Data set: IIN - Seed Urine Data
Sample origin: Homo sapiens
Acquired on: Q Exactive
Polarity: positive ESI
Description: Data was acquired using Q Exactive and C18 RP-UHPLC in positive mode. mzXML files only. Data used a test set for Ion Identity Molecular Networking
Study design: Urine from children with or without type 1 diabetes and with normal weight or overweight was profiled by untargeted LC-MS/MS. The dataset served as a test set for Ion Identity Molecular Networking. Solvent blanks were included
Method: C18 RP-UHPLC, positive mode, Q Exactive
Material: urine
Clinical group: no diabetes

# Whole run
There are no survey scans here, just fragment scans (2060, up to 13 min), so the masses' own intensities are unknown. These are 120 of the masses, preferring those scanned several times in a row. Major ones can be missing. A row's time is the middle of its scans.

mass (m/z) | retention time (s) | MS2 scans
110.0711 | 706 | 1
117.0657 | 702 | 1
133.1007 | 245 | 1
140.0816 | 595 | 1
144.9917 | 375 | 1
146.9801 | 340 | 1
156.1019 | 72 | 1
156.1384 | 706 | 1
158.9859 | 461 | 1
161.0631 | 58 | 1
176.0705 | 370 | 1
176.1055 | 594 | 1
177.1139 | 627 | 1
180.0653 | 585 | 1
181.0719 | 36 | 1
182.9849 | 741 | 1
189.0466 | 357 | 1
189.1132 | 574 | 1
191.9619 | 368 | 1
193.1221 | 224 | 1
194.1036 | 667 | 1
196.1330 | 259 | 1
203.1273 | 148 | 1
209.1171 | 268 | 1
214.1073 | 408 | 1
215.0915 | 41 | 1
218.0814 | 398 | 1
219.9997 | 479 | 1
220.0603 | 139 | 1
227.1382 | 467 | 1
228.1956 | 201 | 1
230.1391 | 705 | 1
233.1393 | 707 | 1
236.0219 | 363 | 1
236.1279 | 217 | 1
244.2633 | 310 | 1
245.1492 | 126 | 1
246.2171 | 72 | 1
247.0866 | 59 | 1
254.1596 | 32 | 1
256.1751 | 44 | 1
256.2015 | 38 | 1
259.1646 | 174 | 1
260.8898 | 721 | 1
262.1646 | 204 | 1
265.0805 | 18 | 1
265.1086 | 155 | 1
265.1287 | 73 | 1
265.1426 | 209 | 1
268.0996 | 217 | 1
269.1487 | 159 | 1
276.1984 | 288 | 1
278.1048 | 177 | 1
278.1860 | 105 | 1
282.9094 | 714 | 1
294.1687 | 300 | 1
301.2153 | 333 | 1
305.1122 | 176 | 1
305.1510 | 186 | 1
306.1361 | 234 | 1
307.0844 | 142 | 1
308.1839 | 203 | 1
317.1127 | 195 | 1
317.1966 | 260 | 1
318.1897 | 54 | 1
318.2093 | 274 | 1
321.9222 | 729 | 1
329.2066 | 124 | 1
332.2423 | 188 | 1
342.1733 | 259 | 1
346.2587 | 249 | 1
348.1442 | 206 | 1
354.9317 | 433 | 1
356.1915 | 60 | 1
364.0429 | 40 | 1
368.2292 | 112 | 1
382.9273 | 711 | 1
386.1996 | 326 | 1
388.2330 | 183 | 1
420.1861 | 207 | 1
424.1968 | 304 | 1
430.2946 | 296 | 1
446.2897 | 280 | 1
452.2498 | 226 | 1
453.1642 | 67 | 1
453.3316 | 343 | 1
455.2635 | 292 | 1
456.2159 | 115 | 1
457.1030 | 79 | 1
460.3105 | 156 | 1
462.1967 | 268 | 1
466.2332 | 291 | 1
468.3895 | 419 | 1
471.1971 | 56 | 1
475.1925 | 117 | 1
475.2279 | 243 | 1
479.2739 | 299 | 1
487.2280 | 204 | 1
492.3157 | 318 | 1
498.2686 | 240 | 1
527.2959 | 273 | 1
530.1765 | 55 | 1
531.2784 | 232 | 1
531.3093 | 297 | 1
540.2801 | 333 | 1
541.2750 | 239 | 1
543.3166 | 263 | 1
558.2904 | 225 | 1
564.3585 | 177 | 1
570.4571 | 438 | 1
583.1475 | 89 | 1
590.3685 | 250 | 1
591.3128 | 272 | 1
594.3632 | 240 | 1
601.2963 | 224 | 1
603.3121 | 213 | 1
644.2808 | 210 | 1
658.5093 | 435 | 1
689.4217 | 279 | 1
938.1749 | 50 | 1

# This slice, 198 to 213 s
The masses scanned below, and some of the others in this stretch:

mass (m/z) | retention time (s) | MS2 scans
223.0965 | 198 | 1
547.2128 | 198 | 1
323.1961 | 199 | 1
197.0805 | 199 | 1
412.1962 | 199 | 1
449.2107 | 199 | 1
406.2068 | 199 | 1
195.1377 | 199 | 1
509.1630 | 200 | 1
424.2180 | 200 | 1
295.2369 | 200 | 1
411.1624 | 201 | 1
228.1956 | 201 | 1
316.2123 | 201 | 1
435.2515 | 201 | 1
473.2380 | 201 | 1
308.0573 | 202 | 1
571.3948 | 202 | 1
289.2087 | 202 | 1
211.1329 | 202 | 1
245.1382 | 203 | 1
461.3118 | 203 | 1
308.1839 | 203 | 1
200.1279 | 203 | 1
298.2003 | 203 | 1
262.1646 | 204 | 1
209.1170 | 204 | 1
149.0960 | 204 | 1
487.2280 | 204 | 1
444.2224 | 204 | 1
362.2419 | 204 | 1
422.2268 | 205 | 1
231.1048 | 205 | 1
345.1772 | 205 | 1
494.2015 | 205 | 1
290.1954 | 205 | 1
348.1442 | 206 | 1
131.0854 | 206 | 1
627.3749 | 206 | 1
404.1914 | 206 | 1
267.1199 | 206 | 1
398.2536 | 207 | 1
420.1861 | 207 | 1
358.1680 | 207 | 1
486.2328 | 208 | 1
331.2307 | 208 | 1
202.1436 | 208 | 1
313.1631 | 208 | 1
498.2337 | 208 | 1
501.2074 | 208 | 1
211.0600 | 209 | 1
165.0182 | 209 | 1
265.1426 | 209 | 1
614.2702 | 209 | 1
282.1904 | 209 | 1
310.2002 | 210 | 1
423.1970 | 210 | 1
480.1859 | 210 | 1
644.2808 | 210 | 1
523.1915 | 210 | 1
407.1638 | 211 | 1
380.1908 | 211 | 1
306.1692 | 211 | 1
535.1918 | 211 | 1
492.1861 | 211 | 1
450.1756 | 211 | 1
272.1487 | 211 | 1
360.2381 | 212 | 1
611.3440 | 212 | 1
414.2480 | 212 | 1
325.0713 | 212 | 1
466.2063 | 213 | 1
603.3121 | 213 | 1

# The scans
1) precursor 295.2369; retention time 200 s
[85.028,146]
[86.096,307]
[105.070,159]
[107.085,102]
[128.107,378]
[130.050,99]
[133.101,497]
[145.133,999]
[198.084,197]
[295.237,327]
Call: Tentative composition C17H31N2O2+. Estimated probability 0.58.
Peaks:
  85.028: C4H5O2+
  86.096: C5H12N+
  105.070: C8H9+
  107.085: C8H11+
  128.107: C7H14NO+
  133.101: C10H13+
  145.133: C7H17N2O+
  295.237: C17H31N2O2+ precursor

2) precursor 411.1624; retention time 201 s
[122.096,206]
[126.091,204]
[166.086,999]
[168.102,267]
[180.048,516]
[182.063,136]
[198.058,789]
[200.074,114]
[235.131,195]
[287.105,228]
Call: Composition C18H28NaO9+; not identified further. A better scan would help confirm this. Some main peaks are unassigned, so the spectrum may be mixed.

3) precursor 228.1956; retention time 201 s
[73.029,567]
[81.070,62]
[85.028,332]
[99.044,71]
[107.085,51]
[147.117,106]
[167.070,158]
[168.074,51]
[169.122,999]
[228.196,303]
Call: Ion C13H26NO2+, likely [M]+ of C13H26NO2; structure open. Estimated probability 0.88.
Peaks:
  73.029: C3H5O2+
  81.070: C6H9+
  85.028: C4H5O2+
  99.044: C5H7O2+
  107.085: C8H11+
  147.117: C11H15+
  169.122: C10H17O2+ loss of C3H9N
  228.196: C13H26NO2+ precursor

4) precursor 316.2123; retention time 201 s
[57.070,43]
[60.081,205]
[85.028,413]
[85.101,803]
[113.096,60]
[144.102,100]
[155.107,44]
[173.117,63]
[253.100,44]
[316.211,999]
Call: acylcarnitine; CAR 9:1;O; C16H29NO5; [M+H]+.
Peaks:
  57.070: C4H9+
  60.081: C3H10N+
  85.028: C4H5O2+
  85.101: C6H13+
  113.096: C7H13O+
  144.102: C7H14NO2+
  155.107: C9H15O2+
  173.117: C9H17O3+
  316.211: C16H30NO5+ precursor

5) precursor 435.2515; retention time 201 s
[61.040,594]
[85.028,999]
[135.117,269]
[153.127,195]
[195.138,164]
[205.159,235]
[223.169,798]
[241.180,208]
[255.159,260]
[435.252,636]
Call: Tentative formulas, best first: C20H39N2O6S+, score 0.53. Top candidate: [M+H]+ of C20H38N2O6S. Under C20H39N2O6S+: assigned ions: 255.159 C14H23O4+, 241.180 C14H25O3+, 223.169 C14H23O2+, 205.159 C14H21O+, 195.138 C12H19O2+, 153.127 C10H17O+, 135.117 C10H15+, 85.028 C4H5O2+.

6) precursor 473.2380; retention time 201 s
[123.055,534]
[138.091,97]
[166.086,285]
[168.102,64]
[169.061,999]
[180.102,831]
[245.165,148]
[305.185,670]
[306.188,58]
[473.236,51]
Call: Fragments with one fitting formula: 169.061 C7H9N2O3+, 138.091 C8H12NO+, 123.055 C6H7N2O+.

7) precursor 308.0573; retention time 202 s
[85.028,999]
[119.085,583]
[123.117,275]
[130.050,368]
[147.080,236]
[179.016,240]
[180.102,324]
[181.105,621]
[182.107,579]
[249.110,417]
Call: Precursor loses C5H7NO3 to 179.016. Fragments with one fitting formula: 130.050 C5H8NO3+, 119.085 C9H11+, 85.028 C4H5O2+.

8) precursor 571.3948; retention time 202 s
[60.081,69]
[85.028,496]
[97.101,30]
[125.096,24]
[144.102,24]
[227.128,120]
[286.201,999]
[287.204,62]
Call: Composition C30H55N2O8+; not identified further. Estimated probability 0.97. Class: Fatty Acyls.
Peaks:
  60.081: C3H10N+
  85.028: C4H5O2+
  227.128: C12H19O4+
  286.201: C15H28NO4+

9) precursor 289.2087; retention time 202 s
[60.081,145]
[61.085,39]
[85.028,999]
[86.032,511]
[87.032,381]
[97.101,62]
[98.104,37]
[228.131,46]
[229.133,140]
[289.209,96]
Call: Fragments with one fitting formula: 85.028 C4H5O2+, 60.081 C3H10N+. Often a marker: 85.028 (the acylcarnitine marker); isomers are possible.

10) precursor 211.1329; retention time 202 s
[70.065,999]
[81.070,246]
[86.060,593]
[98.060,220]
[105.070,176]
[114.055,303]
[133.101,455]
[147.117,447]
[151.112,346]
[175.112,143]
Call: Precursor loses 2 H2O to 175.112, C2H4O2 to 151.112, CH2O2 + H2O to 147.117. Fragments with one fitting formula: 151.112 C10H15O+, 147.117 C11H15+, 133.101 C10H13+, 105.070 C8H9+, 81.070 C6H9+.

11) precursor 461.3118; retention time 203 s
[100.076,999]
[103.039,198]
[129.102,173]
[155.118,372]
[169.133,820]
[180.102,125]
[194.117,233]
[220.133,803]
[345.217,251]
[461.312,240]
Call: Fragments with one fitting formula: 169.133 C9H17N2O+, 155.118 C8H15N2O+, 129.102 C6H13N2O+, 103.039 C4H7O3+, 100.076 C5H10NO+. Tentative formulas, best first: C25H41N4O4+, score 0.24.

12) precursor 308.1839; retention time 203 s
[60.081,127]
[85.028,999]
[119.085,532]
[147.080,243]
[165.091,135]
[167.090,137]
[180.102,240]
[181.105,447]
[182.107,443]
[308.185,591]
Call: Fragments with one fitting formula: 119.085 C9H11+, 85.028 C4H5O2+, 60.081 C3H10N+. Often a marker: 85.028 (the acylcarnitine marker); isomers are possible.

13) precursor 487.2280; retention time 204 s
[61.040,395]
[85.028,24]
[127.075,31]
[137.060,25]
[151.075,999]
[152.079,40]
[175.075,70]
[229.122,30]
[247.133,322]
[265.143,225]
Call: Tentative composition C22H35N2O10+. Another ion of the same compound would help confirm this. Estimated probability 0.76.
Peaks:
  151.075: C9H11O2+
  175.075: C11H11O2+
  247.133: C15H19O3+
  265.143: C15H21O4+

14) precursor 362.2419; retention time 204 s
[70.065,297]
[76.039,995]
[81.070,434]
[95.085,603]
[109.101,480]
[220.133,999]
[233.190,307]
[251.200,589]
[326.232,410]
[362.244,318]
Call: Tentative formulas, best first: C20H32N3O3+, score 0.75. Top candidate: [M+H]+ of C20H31N3O3. Under C20H32N3O3+: fragment formulas: 251.200 C16H27O2+, 233.190 C16H25O+, 220.133 C13H18NO2+, 109.101 C8H13+, 95.085 C7H11+, 81.070 C6H9+, 76.039 C2H6NO2+, 70.065 C4H8N+.

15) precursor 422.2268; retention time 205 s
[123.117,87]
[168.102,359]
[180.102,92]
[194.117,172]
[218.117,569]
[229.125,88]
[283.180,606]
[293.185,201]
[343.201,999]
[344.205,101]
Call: Precursor loses C5H7NO3 to 293.185. Fragments with one fitting formula: 123.117 C9H15+.

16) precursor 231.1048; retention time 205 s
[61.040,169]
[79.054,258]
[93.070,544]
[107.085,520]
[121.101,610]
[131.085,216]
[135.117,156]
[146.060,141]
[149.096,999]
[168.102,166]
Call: Ion C11H19O3S+, likely [M+H]+ of C11H18O3S; structure open. Estimated probability 0.78.
Peaks:
  79.054: C6H7+
  93.070: C7H9+
  107.085: C8H11+
  121.101: C9H13+
  131.085: C10H11+
  135.117: C10H15+ loss of CH4O3S
  149.096: C10H13O+

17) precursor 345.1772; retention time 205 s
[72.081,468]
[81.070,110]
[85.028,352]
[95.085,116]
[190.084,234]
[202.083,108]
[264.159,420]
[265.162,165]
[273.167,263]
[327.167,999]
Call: Precursor loses H2O to 327.167. Tentative formulas, best first: C14H25N4O6+, score 0.53. Top candidate: [M+H]+ of C14H24N4O6. Under C14H25N4O6+: assigned ions: 327.167 C14H23N4O5+, 95.085 C7H11+, 85.028 C4H5O2+, 81.070 C6H9+, 72.081 C4H10N+.

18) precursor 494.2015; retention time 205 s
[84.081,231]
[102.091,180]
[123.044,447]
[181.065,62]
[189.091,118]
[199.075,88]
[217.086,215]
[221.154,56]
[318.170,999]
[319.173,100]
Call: Composition C24H32NO10+; not identified further. Estimated probability 0.96.
Peaks:
  84.081: C5H10N+
  102.091: C5H12NO+
  123.044: C7H7O2+
  181.065: C13H9O+
  189.091: C12H13O2+
  199.075: C13H11O2+
  217.086: C13H13O3+
  221.154: C14H21O2+
  318.170: C18H24NO4+

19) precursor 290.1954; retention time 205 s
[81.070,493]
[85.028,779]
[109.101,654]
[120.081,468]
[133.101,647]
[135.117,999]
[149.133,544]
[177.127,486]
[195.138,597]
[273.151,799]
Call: Tentative composition C14H28NO5+. A better scan would help confirm this. Estimated probability 0.72.
Peaks:
  81.070: C6H9+
  85.028: C4H5O2+
  109.101: C8H13+
  133.101: C10H13+
  135.117: C10H15+
  149.133: C11H17+
  177.127: C12H17O+
  195.138: C12H19O2+

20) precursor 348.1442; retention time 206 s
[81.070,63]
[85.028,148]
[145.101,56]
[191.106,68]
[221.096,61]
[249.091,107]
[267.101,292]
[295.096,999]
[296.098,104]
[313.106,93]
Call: Ion C18H22NO6+, likely [M+NH4]+ of C18H18O6; structure open. Estimated probability 0.94.
Peaks:
  81.070: C6H9+
  85.028: C4H5O2+
  145.101: C11H13+
  191.106: C12H15O2+
  221.096: C16H13O+
  249.091: C17H13O2+
  267.101: C17H15O3+
  295.096: C18H15O4+ loss of 2 H2O + NH3
  313.106: C18H17O5+ loss of H2O + NH3
Chance of each structure for C18H18O6 [M+NH4]+:
  O=C(O)CCc1ccc(O)c(-c2cc(CCC(=O)O)ccc2O)c1 (0.20)
  2,2-bis(3-hydroxyphenyl)hexanedioic acid, O=C(O)CCCC(C(=O)O)(c1cccc(O)c1)c1cccc(O)c1 (0.05)
  none of these (0.75)

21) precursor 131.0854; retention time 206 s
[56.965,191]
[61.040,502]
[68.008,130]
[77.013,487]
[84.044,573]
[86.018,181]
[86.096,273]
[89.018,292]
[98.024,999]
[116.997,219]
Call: Not annotated.

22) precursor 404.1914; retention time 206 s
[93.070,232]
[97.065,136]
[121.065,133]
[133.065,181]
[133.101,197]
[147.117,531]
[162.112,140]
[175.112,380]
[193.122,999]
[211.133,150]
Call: Ion C18H30NO9+, likely [M+NH4]+ of C18H26O9; structure open. Estimated probability 0.99.
Peaks:
  93.070: C7H9+
  97.065: C6H9O+
  121.065: C8H9O+
  133.065: C9H9O+
  133.101: C10H13+
  147.117: C11H15+
  162.112: C7H16NO3+
  175.112: C12H15O+
  193.122: C12H17O2+
  211.133: C12H19O3+

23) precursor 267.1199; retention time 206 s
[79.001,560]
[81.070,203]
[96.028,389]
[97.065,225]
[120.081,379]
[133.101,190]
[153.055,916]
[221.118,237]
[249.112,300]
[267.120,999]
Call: Fragments with one fitting formula: 120.081 C8H10N+, 97.065 C6H9O+, 81.070 C6H9+. Often a marker: 120.081 (phenylalanine immonium); isomers are possible.

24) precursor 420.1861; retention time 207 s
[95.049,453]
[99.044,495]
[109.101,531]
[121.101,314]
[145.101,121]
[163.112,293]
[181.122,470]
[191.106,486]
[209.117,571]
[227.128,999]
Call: Ion C18H30NO10+, likely [M+NH4]+ of C18H26O10; structure open. Estimated probability 0.98.
Peaks:
  95.049: C6H7O+
  99.044: C5H7O2+
  109.101: C8H13+
  121.101: C9H13+
  145.101: C11H13+
  163.112: C11H15O+
  181.122: C11H17O2+
  191.106: C12H15O2+
  209.117: C12H17O3+
  227.128: C12H19O4+

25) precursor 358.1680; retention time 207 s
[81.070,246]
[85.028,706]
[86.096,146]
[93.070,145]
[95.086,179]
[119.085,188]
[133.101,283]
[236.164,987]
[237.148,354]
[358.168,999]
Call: Tentative composition C17H28NO5S+. Estimated probability 0.90.
Peaks:
  81.070: C6H9+
  85.028: C4H5O2+
  86.096: C5H12N+
  93.070: C7H9+
  95.086: C7H11+
  119.085: C9H11+
  133.101: C10H13+
  236.164: C14H22NO2+
  237.148: C14H21O3+
  358.168: C17H28NO5S+ precursor

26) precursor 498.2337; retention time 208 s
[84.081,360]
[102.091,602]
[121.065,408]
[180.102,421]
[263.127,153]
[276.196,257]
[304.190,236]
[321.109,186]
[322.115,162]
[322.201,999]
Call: Tentative composition C24H36NO10+. Estimated probability 0.73.
Peaks:
  84.081: C5H10N+
  102.091: C5H12NO+
  121.065: C8H9O+
  180.102: C10H14NO2+
  263.127: C15H19O4+
  276.196: C17H26NO2+
  304.190: C18H26NO3+
  322.201: C18H28NO4+

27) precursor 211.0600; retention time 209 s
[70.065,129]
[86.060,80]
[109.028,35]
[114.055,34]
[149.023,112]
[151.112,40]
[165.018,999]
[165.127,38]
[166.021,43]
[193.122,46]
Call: Precursor loses C2H6O to 165.018.

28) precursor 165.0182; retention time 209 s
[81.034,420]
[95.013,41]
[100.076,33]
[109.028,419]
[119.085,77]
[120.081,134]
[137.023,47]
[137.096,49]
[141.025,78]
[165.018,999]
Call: Precursor loses CO to 137.023. Fragments with one fitting formula: 109.028 C6H5O2+, 95.013 C5H3O2+.

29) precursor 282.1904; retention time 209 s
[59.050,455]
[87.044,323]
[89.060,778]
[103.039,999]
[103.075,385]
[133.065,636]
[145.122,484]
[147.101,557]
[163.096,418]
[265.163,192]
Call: Ion C12H28NO6+, likely [M+NH4]+ of C12H24O6; structure open. Estimated probability 0.95. Class: Carboxylic acids and derivatives.
Peaks:
  59.050: C3H7O+
  87.044: C4H7O2+
  89.060: C4H9O2+
  103.039: C4H7O3+
  103.075: C5H11O2+
  133.065: C9H9O+
  145.122: C8H17O2+
  147.101: C7H15O3+
  163.096: C7H15O4+
Chance of each structure for C12H24O6 [M+NH4]+:
  2-[2-[2-(2-butoxyethoxy)ethoxy]ethoxy]acetic acid, CCCCOCCOCCOCCOCC(=O)O (0.51)
  none of these (0.49)

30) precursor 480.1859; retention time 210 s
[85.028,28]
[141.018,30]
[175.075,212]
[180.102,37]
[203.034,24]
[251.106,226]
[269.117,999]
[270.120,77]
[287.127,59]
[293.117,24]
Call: Ion C23H30NO10+, likely [M+NH4]+ of C23H26O10; structure open. Estimated probability 0.98.
Peaks:
  175.075: C11H11O2+
  251.106: C17H15O2+
  269.117: C17H17O3+
  287.127: C17H19O4+

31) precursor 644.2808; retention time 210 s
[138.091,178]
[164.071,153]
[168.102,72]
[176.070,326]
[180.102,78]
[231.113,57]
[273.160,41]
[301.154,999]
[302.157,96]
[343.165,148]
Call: Fragments with one fitting formula: 138.091 C8H12NO+. Tentative formulas, best first: C32H42N3O11+, score 0.12.

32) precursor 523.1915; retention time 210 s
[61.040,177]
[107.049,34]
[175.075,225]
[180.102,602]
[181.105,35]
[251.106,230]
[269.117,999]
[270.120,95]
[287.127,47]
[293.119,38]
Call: Tentative formulas, best first: C24H31N2O11+, score 0.43.

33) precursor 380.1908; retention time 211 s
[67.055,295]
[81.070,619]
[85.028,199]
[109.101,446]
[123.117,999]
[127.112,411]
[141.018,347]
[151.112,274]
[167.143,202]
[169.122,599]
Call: Ion C16H30NO9+, likely [M+NH4]+ of C16H26O9; structure open. Estimated probability 0.88.
Peaks:
  67.055: C5H7+
  81.070: C6H9+
  85.028: C4H5O2+
  109.101: C8H13+
  123.117: C9H15+
  127.112: C8H15O+
  141.018: C6H5O4+
  151.112: C10H15O+
  167.143: C11H19O+
  169.122: C10H17O2+

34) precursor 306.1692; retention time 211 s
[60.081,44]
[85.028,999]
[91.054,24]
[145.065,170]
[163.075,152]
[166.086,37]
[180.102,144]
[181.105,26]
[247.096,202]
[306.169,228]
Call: Composition C17H24NO4+; not identified further. Estimated probability 1.00.
Peaks:
  60.081: C3H10N+
  85.028: C4H5O2+
  145.065: C10H9O+
  163.075: C10H11O2+
  180.102: C10H14NO2+
  247.096: C14H15O4+ loss of C3H9N
  306.169: C17H24NO4+ precursor

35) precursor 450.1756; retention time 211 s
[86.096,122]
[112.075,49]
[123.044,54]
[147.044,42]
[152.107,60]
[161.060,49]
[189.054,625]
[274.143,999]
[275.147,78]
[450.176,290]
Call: Ion C22H28NO9+, likely [M+H]+ of C22H27NO9; structure open. Estimated probability 0.96.
Peaks:
  86.096: C5H12N+
  112.075: C6H10NO+
  123.044: C7H7O2+
  147.044: C9H7O2+
  152.107: C9H14NO+
  161.060: C10H9O2+
  189.054: C11H9O3+
  274.143: C16H20NO3+
  450.176: C22H28NO9+ precursor
Chance of each structure for C22H27NO9 [M+H]+:
  O=C(O)C1OC(Oc2cc(C=CC=CC(=O)N3CCCCC3)ccc2O)C(O)C(O)C1O (0.19)
  O=C(O)C1OC(Oc2ccc(C=CC=CC(=O)N3CCCCC3)cc2O)C(O)C(O)C1O (in silico) (0.07)
  none of these (0.74)

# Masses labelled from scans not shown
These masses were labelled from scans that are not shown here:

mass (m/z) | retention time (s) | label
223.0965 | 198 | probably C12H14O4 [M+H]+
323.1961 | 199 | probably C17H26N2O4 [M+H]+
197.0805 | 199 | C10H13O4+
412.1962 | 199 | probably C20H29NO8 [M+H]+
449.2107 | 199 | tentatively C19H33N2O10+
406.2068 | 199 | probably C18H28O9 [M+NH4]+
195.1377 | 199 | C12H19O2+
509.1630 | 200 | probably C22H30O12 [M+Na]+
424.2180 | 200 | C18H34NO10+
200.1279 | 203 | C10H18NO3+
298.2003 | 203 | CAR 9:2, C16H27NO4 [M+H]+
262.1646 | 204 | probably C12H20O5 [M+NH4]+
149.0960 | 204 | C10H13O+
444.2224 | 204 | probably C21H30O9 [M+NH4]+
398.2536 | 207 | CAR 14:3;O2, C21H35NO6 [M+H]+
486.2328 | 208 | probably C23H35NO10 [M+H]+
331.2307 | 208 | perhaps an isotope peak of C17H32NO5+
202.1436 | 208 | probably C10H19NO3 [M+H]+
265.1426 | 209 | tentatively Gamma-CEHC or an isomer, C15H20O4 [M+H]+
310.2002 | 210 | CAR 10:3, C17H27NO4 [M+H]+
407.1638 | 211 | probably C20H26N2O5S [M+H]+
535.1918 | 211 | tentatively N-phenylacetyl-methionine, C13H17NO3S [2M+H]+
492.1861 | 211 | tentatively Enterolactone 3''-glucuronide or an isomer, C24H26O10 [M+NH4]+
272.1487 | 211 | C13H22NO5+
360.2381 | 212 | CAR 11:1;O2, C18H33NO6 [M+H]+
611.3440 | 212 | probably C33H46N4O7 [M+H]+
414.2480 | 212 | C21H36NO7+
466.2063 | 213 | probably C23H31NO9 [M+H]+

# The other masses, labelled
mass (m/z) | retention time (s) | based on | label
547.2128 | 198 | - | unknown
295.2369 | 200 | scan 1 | tentatively C17H31N2O2+
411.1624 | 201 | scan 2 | probably C18H28NaO9+ (the spectrum may be mixed)
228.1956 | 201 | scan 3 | probably C13H26NO2 [M]+
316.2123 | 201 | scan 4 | CAR 9:1;O, C16H29NO5 [M+H]+
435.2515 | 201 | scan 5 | unknown
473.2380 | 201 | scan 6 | unknown
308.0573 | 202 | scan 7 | unknown
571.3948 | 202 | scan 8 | C30H55N2O8+
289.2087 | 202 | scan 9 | unknown
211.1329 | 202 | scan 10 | unknown
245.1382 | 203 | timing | probably [M+H]+ of the molecule that gives 262.1646 (C12H20O5)
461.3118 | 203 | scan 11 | unknown
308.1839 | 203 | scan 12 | unknown
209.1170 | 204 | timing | probably [M+H-2H2O]+ of the molecule that gives 262.1646 (C12H20O5)
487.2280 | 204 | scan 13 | tentatively C22H35N2O10+
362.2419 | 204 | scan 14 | unknown
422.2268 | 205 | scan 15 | unknown
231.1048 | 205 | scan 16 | probably C11H18O3S [M+H]+
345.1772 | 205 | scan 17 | unknown
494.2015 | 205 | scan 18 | C24H32NO10+
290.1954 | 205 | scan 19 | tentatively C14H28NO5+
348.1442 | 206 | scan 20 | probably C18H18O6 [M+NH4]+
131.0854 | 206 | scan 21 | unknown
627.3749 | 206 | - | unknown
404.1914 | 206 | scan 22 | probably C18H26O9 [M+NH4]+
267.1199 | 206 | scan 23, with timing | probably [M+Na]+ of the molecule that gives 262.1646 (C12H20O5)
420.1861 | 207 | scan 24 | probably C18H26O10 [M+NH4]+
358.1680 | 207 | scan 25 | tentatively C17H28NO5S+
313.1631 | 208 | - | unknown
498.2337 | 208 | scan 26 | tentatively C24H36NO10+
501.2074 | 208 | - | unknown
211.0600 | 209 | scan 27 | unknown
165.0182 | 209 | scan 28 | unknown
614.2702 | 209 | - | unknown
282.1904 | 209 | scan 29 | probably C12H24O6 [M+NH4]+
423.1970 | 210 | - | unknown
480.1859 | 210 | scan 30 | probably C23H26O10 [M+NH4]+
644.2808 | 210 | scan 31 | unknown
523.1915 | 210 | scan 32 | unknown
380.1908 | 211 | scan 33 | probably C16H26O9 [M+NH4]+
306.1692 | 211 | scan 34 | C17H24NO4+
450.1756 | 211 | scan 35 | probably C22H27NO9 [M+H]+
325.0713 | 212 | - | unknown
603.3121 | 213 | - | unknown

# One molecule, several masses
- At 204 s, 4 masses probably come from one molecule, C12H20O5: 262.1646 [M+NH4]+, 245.1382 [M+H]+, 267.1199 [M+Na]+ and 209.1170 [M+H-2H2O]+.